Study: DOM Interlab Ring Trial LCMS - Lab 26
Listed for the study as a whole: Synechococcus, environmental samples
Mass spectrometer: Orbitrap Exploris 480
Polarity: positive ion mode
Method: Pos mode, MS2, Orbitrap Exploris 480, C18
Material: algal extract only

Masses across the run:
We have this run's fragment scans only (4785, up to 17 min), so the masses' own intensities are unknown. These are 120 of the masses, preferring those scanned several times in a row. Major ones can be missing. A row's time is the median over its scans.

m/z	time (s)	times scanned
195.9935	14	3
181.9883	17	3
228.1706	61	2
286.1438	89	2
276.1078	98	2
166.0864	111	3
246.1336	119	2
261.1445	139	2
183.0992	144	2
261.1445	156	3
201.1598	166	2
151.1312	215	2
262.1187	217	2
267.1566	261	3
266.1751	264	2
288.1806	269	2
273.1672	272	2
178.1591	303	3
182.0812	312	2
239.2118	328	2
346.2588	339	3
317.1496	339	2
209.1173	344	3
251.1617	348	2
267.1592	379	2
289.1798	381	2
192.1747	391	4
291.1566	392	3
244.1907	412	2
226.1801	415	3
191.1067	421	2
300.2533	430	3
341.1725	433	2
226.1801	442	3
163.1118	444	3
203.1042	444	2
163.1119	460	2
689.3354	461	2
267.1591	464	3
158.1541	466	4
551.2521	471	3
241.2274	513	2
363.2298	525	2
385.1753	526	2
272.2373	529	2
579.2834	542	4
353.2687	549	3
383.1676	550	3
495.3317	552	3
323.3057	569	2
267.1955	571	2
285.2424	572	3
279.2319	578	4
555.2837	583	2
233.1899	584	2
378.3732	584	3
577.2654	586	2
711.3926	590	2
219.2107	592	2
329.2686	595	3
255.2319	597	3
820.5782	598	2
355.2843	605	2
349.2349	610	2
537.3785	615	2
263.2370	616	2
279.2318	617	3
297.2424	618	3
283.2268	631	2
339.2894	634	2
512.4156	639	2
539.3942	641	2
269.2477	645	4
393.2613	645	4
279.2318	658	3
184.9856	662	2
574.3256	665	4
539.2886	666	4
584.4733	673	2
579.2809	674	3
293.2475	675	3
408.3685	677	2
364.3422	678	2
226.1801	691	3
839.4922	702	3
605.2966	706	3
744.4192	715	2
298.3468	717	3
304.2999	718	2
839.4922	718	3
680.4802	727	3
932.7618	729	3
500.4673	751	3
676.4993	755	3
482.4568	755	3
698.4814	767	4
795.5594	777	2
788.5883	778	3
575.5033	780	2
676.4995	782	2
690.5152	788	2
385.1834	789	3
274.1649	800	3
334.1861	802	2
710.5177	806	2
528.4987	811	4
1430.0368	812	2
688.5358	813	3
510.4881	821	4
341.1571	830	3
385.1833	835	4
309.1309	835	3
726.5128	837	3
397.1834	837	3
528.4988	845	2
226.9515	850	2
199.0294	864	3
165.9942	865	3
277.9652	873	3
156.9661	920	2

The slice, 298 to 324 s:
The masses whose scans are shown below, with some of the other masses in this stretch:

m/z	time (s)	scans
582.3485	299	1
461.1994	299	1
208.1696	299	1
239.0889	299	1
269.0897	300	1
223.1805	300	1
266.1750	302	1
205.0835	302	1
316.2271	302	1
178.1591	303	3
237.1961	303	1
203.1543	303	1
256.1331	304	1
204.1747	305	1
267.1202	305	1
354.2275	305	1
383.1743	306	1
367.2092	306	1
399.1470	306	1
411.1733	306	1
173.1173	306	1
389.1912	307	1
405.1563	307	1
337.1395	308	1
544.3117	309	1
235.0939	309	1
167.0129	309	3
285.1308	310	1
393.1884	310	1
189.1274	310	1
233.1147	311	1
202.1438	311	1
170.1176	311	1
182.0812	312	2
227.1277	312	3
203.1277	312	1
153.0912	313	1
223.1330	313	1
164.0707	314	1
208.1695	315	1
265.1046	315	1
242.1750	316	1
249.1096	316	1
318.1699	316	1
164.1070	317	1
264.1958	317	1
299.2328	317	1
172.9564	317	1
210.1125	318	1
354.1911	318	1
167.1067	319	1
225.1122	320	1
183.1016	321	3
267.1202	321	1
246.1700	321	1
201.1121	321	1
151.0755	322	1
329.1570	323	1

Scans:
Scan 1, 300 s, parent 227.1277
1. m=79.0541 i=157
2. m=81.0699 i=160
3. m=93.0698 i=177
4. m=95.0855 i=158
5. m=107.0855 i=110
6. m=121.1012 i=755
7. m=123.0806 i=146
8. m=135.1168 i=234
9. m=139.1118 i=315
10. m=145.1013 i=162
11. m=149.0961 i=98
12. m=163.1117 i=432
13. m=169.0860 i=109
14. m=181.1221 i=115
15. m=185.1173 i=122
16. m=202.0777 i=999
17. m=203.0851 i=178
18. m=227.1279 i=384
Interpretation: Likely formula C12H18O4 ([M+H]+, ion C12H19O4+).
Peak formulas, by exact mass:
79.0541: C6H7+ (C6H12O4 lost)
81.0699: C6H9+ (C6H10O4 lost)
93.0698: C7H9+ (C5H10O4 lost)
95.0855: C7H11+ (C5H8O4 lost)
107.0855: C8H11+ (C4H8O4 lost)
121.1012: C9H13+ (C3H6O4 lost)
123.0806: C8H11O+ (C4H8O3 lost)
135.1168: C10H15+ (C2H4O4 lost)
139.1118: C9H15O+ (C3H4O3 lost)
145.1013: C11H13+
149.0961: C10H13O+ (C2H6O3 lost)
163.1117: C11H15O+ (CH2O2 + H2O lost)
169.0860: C9H13O3+ (C3H6O lost)
181.1221: C11H17O2+ (CH2O2 lost)
185.1173: C10H17O3+ (C2H2O lost)
227.1279: C12H19O4+ precursor

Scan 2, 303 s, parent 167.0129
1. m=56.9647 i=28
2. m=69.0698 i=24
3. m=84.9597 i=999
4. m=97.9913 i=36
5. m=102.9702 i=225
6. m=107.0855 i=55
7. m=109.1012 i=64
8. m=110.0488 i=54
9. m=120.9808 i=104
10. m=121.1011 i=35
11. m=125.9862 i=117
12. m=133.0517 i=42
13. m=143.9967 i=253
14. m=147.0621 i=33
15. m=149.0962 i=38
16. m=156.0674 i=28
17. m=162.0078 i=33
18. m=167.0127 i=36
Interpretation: Likely inorganic or metal-containing ion.

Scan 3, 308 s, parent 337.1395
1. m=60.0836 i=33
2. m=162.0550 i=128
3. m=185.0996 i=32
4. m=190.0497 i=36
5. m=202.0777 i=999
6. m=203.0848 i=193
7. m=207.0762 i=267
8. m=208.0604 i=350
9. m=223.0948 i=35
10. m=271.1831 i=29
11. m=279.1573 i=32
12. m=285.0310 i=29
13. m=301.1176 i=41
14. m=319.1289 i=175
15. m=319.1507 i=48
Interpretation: Ion formula probably C16H21N2O6+. This spectrum alone may not be enough to confirm it.

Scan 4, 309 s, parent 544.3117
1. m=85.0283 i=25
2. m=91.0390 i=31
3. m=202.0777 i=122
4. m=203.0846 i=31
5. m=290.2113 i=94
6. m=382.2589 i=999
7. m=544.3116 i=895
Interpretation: Ion formula probably C27H46NO10+.
Peak formulas, by exact mass:
290.2113: C18H28NO2+
382.2589: C21H36NO5+ (C6H10O5 lost)
544.3116: C27H46NO10+ precursor

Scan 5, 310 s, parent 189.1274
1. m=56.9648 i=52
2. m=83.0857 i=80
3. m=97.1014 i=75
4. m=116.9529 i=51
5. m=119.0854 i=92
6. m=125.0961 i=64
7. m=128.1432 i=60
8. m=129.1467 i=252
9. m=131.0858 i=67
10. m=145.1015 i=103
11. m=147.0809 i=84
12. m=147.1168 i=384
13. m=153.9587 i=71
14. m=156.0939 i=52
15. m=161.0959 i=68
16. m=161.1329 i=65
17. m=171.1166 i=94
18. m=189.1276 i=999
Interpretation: Composition C13H17O+; not identified further.
Possible structures for C13H16O [M+H]+ (probability):
4,4-dimethyl-2-(3-methylbut-3-en-1-ynyl)cyclohex-2-en-1-one, C=C(C)C#CC1=CC(C)(C)CCC1=O, p=0.12
8-methyl-9-methylidenetricyclo[3.3.3.01,5]undec-7-en-2-one, C=C1CCC23CC=C(C)C12C(=O)CC3, p=0.10
7,7-dimethyltricyclo[6.2.1.02,6]undeca-3,5-dien-9-one, CC1(C)C2=CC=CC2C2CC(=O)C1C2, p=0.05
3-ethyl-8a-methyl-2,3-dihydroazulen-1-one, CCC1CC(=O)C2(C)C=CC=CC=C12, p=0.04
4-(5,5-dimethylcyclohepta-1,3,6-trien-1-yl)but-3-en-2-one, CC(=O)C=CC1=CC=CC(C)(C)C=C1, p=0.03
not listed, p=0.66
Peak formulas, by exact mass:
83.0857: C6H11+ (C7H6O lost)
97.1014: C7H13+ (C6H4O lost)
119.0854: C9H11+ (C4H6O lost)
125.0961: C8H13O+ (C5H4 lost)
131.0858: C10H11+ (C3H6O lost)
145.1015: C11H13+ (C2H4O lost)
147.0809: C10H11O+ (C3H6 lost)
147.1168: C11H15+ (C2H2O lost)
156.0939: C12H12+•
161.0959: C11H13O+ (C2H4 lost)
161.1329: C12H17+ (CO lost)
171.1166: C13H15+ (H2O lost)
189.1276: C13H17O+ precursor

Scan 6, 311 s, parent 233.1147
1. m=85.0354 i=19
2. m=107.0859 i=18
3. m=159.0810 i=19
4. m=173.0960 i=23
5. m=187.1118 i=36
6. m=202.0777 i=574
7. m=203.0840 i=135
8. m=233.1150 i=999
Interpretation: Composition C12H18NaO3+; not identified further. Another ion of the same compound would help confirm this.

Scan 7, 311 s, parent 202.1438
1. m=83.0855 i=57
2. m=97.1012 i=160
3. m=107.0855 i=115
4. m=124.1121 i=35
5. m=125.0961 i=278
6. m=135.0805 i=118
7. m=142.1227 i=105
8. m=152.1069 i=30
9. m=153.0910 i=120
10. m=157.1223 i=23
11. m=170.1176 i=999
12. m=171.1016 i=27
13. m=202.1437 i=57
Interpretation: Composition C10H20NO3+; not identified further.
Peak formulas, by exact mass:
83.0855: C6H11+ (C4H9NO3 lost)
97.1012: C7H13+ (C3H7NO3 lost)
107.0855: C8H11+
125.0961: C8H13O+ (C2H7NO2 lost)
135.0805: C9H11O+
142.1227: C8H16NO+ (C2H4O2 lost)
153.0910: C9H13O2+
170.1176: C9H16NO2+ (CH4O lost)
202.1437: C10H20NO3+ precursor

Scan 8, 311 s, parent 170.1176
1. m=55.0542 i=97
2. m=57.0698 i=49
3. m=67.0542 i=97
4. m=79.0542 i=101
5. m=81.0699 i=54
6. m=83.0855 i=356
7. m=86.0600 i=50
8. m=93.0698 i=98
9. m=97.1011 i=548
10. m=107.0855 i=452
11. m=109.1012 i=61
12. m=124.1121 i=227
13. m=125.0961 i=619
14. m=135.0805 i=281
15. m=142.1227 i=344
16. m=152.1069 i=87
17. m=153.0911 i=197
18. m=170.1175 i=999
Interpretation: Composition C9H16NO2+; not identified further. Possibly formed in the source.
Peak formulas, by exact mass:
55.0542: C4H7+ (C5H9NO2 lost)
57.0698: C4H9+ (C5H7NO2 lost)
67.0542: C5H7+ (C4H9NO2 lost)
79.0542: C6H7+ (C3H9NO2 lost)
81.0699: C6H9+ (C3H7NO2 lost)
83.0855: C6H11+ (C3H5NO2 lost)
86.0600: C4H8NO+ (C5H8O lost)
93.0698: C7H9+ (C2H7NO2 lost)
97.1011: C7H13+ (C2H3NO2 lost)
107.0855: C8H11+ (CH5NO2 lost)
109.1012: C8H13+ (CH3NO2 lost)
124.1121: C8H14N+ (CH2O2 lost)
125.0961: C8H13O+ (CH3NO lost)
135.0805: C9H11O+ (H2O + NH3 lost)
142.1227: C8H16NO+ (CO lost)
152.1069: C9H14NO+ (H2O lost)
153.0911: C9H13O2+ (NH3 lost)
170.1175: C9H16NO2+ precursor

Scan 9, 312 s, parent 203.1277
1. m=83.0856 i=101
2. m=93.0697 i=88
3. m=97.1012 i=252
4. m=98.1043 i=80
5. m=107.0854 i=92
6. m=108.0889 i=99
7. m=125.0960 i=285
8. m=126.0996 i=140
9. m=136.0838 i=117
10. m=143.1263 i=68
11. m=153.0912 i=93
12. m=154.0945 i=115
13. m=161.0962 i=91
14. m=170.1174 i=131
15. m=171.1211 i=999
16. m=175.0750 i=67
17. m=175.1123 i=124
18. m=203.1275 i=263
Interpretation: Likely formula C10H18O4 ([M+H]+, ion C10H19O4+).

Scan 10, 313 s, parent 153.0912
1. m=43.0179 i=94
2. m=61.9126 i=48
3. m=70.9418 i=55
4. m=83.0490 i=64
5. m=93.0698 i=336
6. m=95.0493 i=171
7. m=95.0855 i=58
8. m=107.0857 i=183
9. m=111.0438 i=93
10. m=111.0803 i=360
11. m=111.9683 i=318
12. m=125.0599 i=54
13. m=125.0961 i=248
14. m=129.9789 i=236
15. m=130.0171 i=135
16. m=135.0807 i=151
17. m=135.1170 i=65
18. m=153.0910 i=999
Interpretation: Composition C9H13O2+; not identified further. Possibly formed in the source.
Peak formulas, by exact mass:
43.0179: C2H3O+ (C7H10O lost)
83.0490: C5H7O+ (C4H6O lost)
93.0698: C7H9+ (C2H4O2 lost)
95.0493: C6H7O+ (C3H6O lost)
95.0855: C7H11+ (C2H2O2 lost)
107.0857: C8H11+ (CH2O2 lost)
111.0438: C6H7O2+ (C3H6 lost)
111.0803: C7H11O+ (C2H2O lost)
125.0599: C7H9O2+ (C2H4 lost)
125.0961: C8H13O+ (CO lost)
135.0807: C9H11O+ (H2O lost)
153.0910: C9H13O2+ precursor

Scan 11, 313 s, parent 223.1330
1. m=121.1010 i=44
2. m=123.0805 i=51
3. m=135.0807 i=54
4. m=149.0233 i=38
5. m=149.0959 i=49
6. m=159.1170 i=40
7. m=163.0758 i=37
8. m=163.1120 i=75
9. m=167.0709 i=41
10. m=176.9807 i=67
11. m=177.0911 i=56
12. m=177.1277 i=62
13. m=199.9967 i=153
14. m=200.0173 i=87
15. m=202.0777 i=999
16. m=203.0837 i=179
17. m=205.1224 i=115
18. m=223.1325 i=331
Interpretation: Ion formula probably C13H19O3+. Another ion of the same compound would help confirm this. Much of the strong signal is not assigned to this ion.

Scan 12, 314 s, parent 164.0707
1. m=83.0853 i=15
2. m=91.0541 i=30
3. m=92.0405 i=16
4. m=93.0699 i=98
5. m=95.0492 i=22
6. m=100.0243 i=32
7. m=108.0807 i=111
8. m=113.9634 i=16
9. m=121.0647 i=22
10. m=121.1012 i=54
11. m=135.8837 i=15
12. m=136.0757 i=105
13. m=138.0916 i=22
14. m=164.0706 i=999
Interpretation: Likely formula C9H9NO2 ([M+H]+, ion C9H10NO2+).
Peak formulas, by exact mass:
91.0541: C7H7+ (C2H3NO2 lost)
93.0699: C7H9+ (C2HNO2 lost)
95.0492: C6H7O+ (C3H3NO lost)
108.0807: C7H10N+ (C2O2 lost)
121.0647: C8H9O+ (HNCO lost)
136.0757: C8H10NO+ (CO lost)
164.0706: C9H10NO2+ precursor

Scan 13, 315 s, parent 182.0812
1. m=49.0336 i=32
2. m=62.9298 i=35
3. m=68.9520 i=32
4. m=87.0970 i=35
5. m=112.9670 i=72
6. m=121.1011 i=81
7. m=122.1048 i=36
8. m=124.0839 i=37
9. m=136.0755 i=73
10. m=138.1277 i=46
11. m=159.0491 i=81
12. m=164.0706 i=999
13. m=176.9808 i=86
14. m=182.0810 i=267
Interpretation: Tentatively CCNc1c(O)cccc1C(=O)O (C9H11NO3, [M+H]+). A better scan would help confirm this.
Possible structures for C9H11NO3 [M+H]+ (probability):
CCNc1c(O)cccc1C(=O)O, p=0.53
not listed, p=0.47
Peak formulas, by exact mass:
136.0755: C8H10NO+ (CH2O2 lost)
164.0706: C9H10NO2+ (H2O lost)
182.0810: C9H12NO3+ precursor

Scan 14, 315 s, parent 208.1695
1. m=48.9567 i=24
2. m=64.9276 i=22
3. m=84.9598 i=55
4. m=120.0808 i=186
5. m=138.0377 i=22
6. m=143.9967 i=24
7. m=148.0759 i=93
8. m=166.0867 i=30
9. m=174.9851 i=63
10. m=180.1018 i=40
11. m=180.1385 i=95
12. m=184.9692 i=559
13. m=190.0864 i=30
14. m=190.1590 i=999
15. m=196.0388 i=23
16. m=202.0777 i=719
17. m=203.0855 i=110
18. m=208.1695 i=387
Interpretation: Likely formula C13H21NO ([M+H]+, ion C13H22NO+).

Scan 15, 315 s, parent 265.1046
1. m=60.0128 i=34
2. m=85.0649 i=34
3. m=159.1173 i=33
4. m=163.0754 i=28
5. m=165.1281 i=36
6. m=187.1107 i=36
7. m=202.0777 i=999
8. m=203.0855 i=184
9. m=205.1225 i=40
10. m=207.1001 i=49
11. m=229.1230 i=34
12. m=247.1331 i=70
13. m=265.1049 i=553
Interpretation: Composition C12H18NaO5+; not identified further. Another ion of the same compound would help confirm this.

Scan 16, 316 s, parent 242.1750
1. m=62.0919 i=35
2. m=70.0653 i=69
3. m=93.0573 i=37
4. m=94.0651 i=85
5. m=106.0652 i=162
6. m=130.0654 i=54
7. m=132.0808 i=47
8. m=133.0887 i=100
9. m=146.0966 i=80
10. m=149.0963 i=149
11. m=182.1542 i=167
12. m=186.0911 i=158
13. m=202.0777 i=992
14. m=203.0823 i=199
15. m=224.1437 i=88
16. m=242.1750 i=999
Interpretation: Composition C13H24NO3+; not identified further. Another ion of the same compound would help confirm this.

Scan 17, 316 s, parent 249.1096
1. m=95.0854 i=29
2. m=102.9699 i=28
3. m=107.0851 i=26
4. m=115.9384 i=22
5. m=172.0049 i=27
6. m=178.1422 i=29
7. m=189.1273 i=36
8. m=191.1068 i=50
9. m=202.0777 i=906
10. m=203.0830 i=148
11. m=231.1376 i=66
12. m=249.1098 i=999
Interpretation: Composition C12H18NaO4+; not identified further. Another ion of the same compound would help confirm this.

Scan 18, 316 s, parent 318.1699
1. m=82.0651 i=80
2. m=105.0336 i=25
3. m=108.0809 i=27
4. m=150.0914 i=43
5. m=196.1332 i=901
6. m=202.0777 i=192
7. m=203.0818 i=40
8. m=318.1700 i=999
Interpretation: cocaethylene, C18H23NO4, [M+H]+, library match (level 2). SMILES CCOC(=O)C1C(OC(=O)c2ccccc2)CC2CCC1N2C. Class: Benzene and substituted derivatives.
Peak formulas, by exact mass:
82.0651: C5H8N+
105.0336: C7H5O+ benzoyl
108.0809: C7H10N+
150.0914: C9H12NO+ (C9H12O3 lost)
196.1332: C11H18NO2+ (piece *C1CC2CCC(C1C(=O)OCC)N2C)
318.1700: C18H24NO4+ precursor

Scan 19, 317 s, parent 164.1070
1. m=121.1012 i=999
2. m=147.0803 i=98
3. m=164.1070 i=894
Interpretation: Composition C10H14NO+; not identified further. Class: Benzene and substituted derivatives.
Peak formulas, by exact mass:
121.1012: C9H13+ (HNCO lost)
147.0803: C10H11O+ (NH3 lost)
164.1070: C10H14NO+ precursor

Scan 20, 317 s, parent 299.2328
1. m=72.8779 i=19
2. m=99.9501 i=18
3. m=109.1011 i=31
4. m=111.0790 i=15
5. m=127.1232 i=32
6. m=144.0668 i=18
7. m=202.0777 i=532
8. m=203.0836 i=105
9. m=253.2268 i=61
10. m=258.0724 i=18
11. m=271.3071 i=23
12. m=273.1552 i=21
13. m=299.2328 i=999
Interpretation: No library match. No formula scored well. Mass differences fit CH2O2 to 253.2268. Small ions: 127.1232 C7H15N2+, 109.1011 C8H13+.

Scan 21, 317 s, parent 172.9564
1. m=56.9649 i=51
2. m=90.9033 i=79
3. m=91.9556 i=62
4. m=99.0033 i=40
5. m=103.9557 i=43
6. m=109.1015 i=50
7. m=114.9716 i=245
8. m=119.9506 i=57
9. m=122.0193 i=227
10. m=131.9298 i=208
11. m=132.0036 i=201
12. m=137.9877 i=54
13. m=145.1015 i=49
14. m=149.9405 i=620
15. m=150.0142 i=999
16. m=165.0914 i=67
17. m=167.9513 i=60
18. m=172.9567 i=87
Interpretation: Likely inorganic or metal-containing ion.

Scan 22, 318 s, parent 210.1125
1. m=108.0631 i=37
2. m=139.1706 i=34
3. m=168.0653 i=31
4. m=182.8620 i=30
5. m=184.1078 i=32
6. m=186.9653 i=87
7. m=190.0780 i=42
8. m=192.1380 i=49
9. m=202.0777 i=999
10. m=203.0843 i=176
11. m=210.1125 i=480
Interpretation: Ion formula probably C11H16NO3+. Another ion of the same compound would help confirm this. Much of the strong signal is not assigned to this ion.

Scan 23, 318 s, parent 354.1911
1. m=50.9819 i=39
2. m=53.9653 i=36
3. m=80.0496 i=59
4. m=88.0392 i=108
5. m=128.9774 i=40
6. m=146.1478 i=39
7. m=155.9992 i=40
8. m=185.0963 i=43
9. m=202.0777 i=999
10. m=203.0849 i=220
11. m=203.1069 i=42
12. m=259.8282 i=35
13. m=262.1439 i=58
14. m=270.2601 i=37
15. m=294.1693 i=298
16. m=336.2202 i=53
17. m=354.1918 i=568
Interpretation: Composition C18H28NO6+; not identified further. A better scan would help confirm this. Much of the strong signal is not assigned to this ion.

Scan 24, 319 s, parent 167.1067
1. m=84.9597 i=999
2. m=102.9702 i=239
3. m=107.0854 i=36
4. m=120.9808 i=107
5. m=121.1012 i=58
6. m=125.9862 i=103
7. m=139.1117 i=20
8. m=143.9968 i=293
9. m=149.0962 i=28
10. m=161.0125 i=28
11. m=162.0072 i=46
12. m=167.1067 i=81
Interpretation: Ion formula probably C10H15O2+. Much of the strong signal is not assigned to this ion.

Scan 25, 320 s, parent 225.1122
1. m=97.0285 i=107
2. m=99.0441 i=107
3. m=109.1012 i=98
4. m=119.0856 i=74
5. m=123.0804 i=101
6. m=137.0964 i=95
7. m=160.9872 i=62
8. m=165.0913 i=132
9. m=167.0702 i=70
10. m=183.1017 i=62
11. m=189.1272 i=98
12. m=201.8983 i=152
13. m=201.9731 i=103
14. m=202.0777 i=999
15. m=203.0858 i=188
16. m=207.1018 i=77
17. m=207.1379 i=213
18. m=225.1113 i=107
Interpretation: Likely formula C12H16O4 ([M+H]+, ion C12H17O4+). Much of the strong signal is not assigned to this ion.

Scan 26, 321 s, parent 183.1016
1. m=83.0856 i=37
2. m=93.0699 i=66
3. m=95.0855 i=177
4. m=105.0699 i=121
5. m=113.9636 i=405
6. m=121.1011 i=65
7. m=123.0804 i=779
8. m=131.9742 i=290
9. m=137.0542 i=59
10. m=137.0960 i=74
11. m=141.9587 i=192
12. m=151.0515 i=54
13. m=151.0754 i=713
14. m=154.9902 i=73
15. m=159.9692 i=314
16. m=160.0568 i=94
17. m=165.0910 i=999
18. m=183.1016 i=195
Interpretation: Composition C10H15O3+; not identified further.
Peak formulas, by exact mass:
93.0699: C7H9+ (C3H6O3 lost)
95.0855: C7H11+ (C3H4O3 lost)
105.0699: C8H9+ (C2H6O3 lost)
121.1011: C9H13+ (CH2O3 lost)
123.0804: C8H11O+ (C2H4O2 lost)
137.0960: C9H13O+ (CH2O2 lost)
151.0754: C9H11O2+ (CH4O lost)
165.0910: C10H13O2+ (H2O lost)
183.1016: C10H15O3+ precursor

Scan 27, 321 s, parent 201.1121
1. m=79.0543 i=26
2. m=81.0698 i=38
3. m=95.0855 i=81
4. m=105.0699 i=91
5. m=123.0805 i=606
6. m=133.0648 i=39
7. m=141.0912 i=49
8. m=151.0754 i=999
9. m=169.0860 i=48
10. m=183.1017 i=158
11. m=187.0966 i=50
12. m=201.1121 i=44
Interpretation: Composition C10H17O4+; not identified further.
Peak formulas, by exact mass:
95.0855: C7H11+ (C3H6O4 lost)
105.0699: C8H9+
123.0805: C8H11O+ (C2H6O3 lost)
141.0912: C8H13O2+ (C2H4O2 lost)
151.0754: C9H11O2+
169.0860: C9H13O3+ (CH4O lost)
183.1017: C10H15O3+ (H2O lost)
187.0966: C9H15O4+ (CH2 lost)
201.1121: C10H17O4+ precursor

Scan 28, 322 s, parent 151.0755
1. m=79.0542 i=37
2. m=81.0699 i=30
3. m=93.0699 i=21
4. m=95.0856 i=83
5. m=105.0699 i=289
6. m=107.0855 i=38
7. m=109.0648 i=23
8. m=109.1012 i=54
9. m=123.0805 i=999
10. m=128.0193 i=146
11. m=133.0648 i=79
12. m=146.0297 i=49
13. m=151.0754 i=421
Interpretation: Composition C9H11O2+; not identified further.
Peak formulas, by exact mass:
95.0856: C7H11+ (C2O2 lost)
105.0699: C8H9+ (CH2O2 lost)
123.0805: C8H11O+ (CO lost)
133.0648: C9H9O+ (H2O lost)
151.0754: C9H11O2+ precursor

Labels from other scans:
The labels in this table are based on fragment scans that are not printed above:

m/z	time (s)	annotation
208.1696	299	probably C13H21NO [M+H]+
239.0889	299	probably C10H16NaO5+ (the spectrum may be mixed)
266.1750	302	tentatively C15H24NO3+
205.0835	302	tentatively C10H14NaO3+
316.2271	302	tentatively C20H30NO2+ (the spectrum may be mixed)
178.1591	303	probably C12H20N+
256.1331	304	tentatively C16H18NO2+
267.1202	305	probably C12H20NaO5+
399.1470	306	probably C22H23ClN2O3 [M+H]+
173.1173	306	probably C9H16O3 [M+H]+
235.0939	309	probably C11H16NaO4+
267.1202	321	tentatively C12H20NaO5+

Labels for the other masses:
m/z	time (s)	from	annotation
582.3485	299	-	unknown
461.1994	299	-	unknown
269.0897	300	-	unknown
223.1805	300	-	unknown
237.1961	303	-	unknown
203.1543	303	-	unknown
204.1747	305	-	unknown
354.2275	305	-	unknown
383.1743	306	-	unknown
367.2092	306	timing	probably [2M+Na]+ of the molecule that gives 173.1173 (C9H16O3)
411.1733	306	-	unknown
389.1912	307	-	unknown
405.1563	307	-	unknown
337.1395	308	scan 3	tentatively C16H21N2O6+
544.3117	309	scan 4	tentatively C27H46NO10+
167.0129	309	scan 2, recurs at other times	probably an inorganic or metal-containing ion (perhaps background, or a peak's tail)
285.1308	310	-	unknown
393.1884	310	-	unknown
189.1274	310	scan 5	C13H17O+
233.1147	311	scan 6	probably C12H18NaO3+
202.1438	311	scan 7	C10H20NO3+
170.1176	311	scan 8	C9H16NO2+
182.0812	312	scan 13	tentatively CCNc1c(O)cccc1C(=O)O, C9H11NO3 [M+H]+
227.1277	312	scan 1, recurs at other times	probably C12H18O4 [M+H]+ (perhaps background, or a peak's tail)
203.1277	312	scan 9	probably C10H18O4 [M+H]+
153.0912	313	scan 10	C9H13O2+
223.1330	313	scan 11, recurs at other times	tentatively C13H19O3+ (the spectrum may be mixed) (perhaps background, or a peak's tail)
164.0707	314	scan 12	probably C9H9NO2 [M+H]+
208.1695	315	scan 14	probably C13H21NO [M+H]+
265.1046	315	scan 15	probably C12H18NaO5+
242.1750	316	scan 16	probably C13H24NO3+
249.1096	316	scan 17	probably C12H18NaO4+
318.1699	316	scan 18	putatively cocaethylene, C18H23NO4 [M+H]+
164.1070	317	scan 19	C10H14NO+
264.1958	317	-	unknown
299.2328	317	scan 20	unknown
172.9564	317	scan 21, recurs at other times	probably an inorganic or metal-containing ion (perhaps background, or a peak's tail)
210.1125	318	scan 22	tentatively C11H16NO3+ (the spectrum may be mixed)
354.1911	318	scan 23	probably C18H28NO6+ (the spectrum may be mixed)
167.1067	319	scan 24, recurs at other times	tentatively C10H15O2+ (the spectrum may be mixed) (perhaps background, or a peak's tail)
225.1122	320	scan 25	probably C12H16O4 [M+H]+ (the spectrum may be mixed)
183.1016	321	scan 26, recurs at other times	C10H15O3+ (perhaps background, or a peak's tail)
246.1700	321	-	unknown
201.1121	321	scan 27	C10H17O4+
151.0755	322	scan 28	C9H11O2+
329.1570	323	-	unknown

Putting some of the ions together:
- At 306 s, 2 masses probably come from one molecule, C9H16O3: 173.1173 [M+H]+ and 367.2092 [2M+Na]+.